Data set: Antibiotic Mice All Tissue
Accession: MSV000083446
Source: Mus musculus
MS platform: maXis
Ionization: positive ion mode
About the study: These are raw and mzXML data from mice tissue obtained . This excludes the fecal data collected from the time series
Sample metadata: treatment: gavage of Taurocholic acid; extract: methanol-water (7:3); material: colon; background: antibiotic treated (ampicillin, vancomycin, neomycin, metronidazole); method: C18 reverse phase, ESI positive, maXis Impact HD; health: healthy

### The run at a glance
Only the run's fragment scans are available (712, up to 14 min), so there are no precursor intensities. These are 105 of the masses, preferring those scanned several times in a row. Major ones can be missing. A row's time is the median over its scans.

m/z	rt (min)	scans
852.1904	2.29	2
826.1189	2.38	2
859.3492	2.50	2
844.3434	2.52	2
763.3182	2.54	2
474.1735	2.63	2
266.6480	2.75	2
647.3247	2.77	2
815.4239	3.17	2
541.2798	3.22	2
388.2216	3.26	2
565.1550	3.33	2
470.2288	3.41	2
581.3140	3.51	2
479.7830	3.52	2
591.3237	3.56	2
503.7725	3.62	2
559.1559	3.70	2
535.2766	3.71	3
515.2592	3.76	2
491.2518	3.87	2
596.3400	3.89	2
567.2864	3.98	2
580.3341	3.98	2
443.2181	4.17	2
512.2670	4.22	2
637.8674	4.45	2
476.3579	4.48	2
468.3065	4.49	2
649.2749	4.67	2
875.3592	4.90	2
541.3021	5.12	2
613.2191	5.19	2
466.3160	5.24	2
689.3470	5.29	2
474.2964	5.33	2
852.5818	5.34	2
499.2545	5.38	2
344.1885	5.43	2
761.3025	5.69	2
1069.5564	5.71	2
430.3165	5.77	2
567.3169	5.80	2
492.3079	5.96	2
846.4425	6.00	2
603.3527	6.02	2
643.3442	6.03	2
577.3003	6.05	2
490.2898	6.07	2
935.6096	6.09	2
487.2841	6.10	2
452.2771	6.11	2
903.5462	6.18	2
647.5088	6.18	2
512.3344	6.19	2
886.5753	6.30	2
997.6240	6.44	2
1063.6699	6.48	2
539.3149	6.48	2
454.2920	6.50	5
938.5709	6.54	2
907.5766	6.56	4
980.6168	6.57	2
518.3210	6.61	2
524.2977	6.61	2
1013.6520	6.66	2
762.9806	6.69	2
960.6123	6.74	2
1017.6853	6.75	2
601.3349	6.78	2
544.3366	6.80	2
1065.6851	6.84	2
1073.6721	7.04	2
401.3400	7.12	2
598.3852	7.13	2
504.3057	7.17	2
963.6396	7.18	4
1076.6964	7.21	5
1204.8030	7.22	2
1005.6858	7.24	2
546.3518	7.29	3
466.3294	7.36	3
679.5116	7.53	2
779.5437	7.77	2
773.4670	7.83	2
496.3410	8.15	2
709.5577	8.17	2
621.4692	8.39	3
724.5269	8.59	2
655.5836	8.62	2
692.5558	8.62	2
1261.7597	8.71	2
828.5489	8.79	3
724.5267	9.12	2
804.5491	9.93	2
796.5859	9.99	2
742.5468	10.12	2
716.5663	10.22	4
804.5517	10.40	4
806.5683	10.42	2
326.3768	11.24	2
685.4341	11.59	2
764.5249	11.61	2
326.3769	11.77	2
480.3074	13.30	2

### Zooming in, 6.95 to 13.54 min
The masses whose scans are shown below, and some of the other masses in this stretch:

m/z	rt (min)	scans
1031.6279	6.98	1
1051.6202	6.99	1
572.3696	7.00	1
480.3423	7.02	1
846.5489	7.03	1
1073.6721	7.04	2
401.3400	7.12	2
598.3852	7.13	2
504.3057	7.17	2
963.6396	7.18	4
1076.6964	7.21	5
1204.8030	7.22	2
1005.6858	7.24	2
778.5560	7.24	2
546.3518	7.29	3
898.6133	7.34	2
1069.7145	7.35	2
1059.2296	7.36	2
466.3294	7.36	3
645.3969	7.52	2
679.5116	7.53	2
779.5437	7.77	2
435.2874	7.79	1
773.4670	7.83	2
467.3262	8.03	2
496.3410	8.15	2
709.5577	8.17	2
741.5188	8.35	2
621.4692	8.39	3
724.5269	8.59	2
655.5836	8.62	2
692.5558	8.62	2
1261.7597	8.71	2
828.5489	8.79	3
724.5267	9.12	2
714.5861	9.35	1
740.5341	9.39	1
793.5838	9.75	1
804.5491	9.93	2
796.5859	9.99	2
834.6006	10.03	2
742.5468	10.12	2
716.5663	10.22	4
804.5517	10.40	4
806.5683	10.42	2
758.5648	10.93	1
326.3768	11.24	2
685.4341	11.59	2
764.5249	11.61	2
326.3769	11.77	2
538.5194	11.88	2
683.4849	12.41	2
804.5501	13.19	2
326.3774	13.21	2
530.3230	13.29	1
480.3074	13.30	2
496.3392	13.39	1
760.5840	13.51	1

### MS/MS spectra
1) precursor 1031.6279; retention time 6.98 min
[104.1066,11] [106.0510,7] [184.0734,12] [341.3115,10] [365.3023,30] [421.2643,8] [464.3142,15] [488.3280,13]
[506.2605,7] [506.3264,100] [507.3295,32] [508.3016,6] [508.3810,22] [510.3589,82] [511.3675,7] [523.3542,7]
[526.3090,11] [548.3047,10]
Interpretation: Tentative composition C47H98N2NaO16P2+. This ion alone may not settle the call.

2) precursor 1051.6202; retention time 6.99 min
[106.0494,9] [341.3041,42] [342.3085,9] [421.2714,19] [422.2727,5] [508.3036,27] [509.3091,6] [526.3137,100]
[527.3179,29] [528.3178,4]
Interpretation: Ion formula C48H97N2O18P2+; adduct and structure open. Much of the strong signal is not assigned to this ion.

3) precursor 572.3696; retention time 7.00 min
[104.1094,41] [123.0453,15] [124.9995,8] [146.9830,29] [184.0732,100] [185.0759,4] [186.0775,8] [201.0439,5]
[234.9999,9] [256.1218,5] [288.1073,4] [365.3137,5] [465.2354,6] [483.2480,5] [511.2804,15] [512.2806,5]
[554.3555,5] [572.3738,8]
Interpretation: Ion formula C30H55NO7P+; adduct and structure open. A better scan would help confirm this.

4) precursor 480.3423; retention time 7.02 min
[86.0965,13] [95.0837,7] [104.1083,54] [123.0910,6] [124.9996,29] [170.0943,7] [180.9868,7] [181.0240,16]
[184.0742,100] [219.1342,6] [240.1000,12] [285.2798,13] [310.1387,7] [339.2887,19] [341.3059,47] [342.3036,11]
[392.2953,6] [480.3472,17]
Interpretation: By mass alone: 123.0910 C7H11N2+, 86.0965 C5H12N+. No confident formula. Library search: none.

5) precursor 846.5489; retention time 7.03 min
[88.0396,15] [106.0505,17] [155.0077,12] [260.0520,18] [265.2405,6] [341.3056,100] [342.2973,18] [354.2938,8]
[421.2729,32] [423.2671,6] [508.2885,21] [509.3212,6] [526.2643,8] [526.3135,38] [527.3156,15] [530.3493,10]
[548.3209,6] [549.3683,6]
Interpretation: Tentative composition C44H81NO12P+.

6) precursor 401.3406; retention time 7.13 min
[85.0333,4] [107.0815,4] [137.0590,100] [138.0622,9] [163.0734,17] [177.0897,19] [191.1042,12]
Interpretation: Tentative composition C27H45O2+. A better scan would help confirm this.
Chance of each structure for C27H44O2 [M+H]+: CC(C)=CCCC(C)CCCC(C)CCCC1(C)CCc2cc(O)cc(C)c2O1 0.08; CC(=CCCC(C)CCCC1(C)CCc2cc(O)cc(C)c2O1)CCCC(C)C 0.03; other 0.89

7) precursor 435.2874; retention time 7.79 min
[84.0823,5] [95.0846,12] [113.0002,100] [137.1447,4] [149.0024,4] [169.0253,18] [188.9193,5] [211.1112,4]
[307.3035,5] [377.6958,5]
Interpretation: Ion C22H44O6P+, likely [M+H]+ of C22H43O6P; structure open. A better scan would help confirm this.
Chance of each structure for C22H43O6P [M+H]+: CCCCCCCCC=CCCCCCCC=COCC(O)COP(=O)(O)OC (in silico) 0.12; other 0.88

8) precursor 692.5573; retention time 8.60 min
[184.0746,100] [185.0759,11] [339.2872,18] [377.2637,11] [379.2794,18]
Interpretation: Lipid: PC O-30:0 (C38H78NO7P, [M+H]+).

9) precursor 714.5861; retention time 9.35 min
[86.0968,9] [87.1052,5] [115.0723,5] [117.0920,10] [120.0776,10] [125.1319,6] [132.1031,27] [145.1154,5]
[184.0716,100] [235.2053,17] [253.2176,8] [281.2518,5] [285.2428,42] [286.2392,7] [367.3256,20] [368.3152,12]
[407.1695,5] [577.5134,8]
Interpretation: By mass alone: 125.1319 C9H17+, 86.0968 C5H12N+. No confident formula. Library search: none.

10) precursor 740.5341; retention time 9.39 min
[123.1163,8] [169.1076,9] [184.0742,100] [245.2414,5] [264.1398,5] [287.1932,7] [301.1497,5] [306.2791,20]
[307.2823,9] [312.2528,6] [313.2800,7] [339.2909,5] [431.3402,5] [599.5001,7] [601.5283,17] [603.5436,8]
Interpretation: By mass alone: 169.1076 C7H13N4O+, 123.1163 C9H15+. No confident formula. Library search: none.

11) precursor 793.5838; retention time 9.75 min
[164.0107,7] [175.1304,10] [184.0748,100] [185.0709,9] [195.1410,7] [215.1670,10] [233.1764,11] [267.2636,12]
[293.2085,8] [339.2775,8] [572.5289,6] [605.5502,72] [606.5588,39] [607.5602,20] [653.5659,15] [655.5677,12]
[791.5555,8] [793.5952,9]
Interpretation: Tentative composition C45H82N2O7P+. This ion alone may not settle the call.

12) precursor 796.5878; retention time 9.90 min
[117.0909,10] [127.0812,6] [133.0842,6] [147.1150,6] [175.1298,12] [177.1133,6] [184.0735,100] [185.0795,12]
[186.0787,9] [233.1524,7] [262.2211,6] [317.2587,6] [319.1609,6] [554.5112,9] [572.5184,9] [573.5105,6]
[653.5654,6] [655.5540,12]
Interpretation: Assigned ions: 572.5184 C34H71NO3P+, 184.0735 C5H15NO4P+, 117.0909 C6H13O2+. Tentative composition C45H83NO8P+.

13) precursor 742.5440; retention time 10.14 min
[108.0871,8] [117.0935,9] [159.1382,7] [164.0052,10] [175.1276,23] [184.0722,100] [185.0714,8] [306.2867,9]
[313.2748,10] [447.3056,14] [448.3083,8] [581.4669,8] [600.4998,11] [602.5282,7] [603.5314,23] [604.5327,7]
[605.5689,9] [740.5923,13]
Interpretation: By mass alone: 159.1382 C9H19O2+. No confident formula. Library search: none.

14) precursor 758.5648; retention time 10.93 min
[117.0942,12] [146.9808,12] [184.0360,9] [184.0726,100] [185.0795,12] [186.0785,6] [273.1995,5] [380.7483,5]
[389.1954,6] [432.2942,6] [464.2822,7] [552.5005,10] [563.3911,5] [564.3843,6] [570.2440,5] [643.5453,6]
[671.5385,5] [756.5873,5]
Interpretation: Ion C42H81NO8P+, likely [M+H]+ of C42H80NO8P; structure open. Likely class: Glycerophospholipids. A better scan would help confirm this.

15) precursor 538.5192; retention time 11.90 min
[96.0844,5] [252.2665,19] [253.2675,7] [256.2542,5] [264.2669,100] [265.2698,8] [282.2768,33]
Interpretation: Level 3: Cer 18:1;O2/16:0 | C34H67NO3 | [M+H]+.

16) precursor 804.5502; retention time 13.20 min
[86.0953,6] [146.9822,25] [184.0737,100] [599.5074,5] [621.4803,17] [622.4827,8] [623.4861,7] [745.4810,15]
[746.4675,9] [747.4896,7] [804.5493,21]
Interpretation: [M+H]+ of PC 38:7, C46H78NO8P.

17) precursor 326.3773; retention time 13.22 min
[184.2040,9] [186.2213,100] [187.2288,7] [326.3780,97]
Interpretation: [M]+ of C22H48N: Didecyl-dimethylammonium, CCCCCCCCCC[N+](C)(C)CCCCCCCCCC, or an isomer much like it.

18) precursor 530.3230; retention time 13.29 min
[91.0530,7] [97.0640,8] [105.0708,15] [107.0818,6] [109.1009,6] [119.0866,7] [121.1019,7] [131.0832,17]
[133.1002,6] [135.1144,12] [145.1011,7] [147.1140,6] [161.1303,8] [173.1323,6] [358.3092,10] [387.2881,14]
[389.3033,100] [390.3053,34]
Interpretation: Fragment formulas: 389.3033 C25H41O3+, 105.0708 C8H9+. Fragments are those of a lysophosphatidylethanolamine. Mass fits LPE 22:4, C27H48NO7P, as [M+H]+.

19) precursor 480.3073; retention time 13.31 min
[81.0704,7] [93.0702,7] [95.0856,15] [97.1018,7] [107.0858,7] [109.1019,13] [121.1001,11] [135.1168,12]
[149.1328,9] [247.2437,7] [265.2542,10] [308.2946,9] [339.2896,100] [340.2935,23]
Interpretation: lysophosphatidylethanolamine; LPE 18:1; C23H46NO7P; [M+H]+.

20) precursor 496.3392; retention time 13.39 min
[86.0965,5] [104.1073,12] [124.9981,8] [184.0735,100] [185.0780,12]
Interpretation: lysophosphatidylcholine; LPC 16:0; C24H50NO7P; [M+H]+.

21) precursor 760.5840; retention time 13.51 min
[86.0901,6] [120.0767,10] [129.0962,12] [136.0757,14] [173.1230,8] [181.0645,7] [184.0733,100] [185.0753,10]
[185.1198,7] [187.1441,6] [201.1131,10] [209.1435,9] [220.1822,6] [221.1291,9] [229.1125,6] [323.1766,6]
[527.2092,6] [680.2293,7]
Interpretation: Fragments are those of a phosphatidylcholine. Mass fits PC 34:1, C42H82NO8P, as [M+H]+.

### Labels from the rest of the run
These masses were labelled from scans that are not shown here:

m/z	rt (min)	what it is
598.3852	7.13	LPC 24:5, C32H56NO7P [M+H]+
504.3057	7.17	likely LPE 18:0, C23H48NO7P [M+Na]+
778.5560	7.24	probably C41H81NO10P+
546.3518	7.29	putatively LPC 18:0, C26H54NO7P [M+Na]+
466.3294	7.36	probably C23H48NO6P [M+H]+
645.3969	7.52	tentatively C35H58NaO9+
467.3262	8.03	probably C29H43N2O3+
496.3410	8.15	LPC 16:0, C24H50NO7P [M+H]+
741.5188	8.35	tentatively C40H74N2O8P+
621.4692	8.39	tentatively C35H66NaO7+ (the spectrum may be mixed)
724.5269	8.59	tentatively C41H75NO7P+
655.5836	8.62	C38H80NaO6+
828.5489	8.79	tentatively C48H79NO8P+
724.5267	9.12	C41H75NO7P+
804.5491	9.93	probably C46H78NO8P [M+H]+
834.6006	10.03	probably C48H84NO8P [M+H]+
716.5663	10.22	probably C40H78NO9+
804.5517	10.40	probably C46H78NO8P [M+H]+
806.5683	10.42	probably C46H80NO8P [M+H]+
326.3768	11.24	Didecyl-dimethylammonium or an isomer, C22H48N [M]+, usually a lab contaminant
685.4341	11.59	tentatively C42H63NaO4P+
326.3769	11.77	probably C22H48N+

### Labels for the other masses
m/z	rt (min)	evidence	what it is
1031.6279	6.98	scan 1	tentatively C47H98N2NaO16P2+
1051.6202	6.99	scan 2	probably C48H97N2O18P2+ (the spectrum may be mixed)
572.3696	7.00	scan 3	probably C30H55NO7P+
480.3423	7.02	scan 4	unassigned
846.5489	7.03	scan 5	tentatively C44H81NO12P+
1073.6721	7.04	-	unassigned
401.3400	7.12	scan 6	tentatively C27H45O2+
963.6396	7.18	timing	probably [2M+H]+ of the molecule that gives 504.3057 (likely LPE 18:0)
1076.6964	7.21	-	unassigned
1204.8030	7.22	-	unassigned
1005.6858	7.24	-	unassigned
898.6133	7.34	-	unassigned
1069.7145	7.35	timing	probably [2M+Na]+ of the molecule that gives 546.3518 (putatively LPC 18:0)
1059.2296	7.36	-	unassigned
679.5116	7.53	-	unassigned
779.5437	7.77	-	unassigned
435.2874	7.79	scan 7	probably C22H43O6P [M+H]+
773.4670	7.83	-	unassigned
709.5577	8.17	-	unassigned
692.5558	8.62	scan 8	PC O-30:0, C38H78NO7P [M+H]+
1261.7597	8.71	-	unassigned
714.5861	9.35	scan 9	unassigned
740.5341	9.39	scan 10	unassigned
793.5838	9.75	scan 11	tentatively C45H82N2O7P+
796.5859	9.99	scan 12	tentatively C45H83NO8P+
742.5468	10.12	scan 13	unassigned
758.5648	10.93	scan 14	probably C42H80NO8P [M+H]+
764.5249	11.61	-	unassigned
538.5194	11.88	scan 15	Cer 18:1;O2/16:0, C34H67NO3 [M+H]+
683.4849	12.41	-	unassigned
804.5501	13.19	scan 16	PC 38:7, C46H78NO8P [M+H]+
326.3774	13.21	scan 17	Didecyl-dimethylammonium or an isomer, C22H48N [M]+, usually a lab contaminant
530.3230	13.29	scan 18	LPE 22:4, C27H48NO7P [M+H]+
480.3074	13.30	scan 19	LPE 18:1, C23H46NO7P [M+H]+
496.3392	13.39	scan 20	LPC 16:0, C24H50NO7P [M+H]+
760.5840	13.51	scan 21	PC 34:1, C42H82NO8P [M+H]+

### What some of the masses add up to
- At 7.17 min, 2 masses probably come from one molecule, likely LPE 18:0 (C23H48NO7P): 504.3057 [M+Na]+ and 963.6396 [2M+H]+.
- At 7.29 min, 2 masses probably come from one molecule, putatively LPC 18:0 (C26H54NO7P): 546.3518 [M+Na]+ and 1069.7145 [2M+Na]+.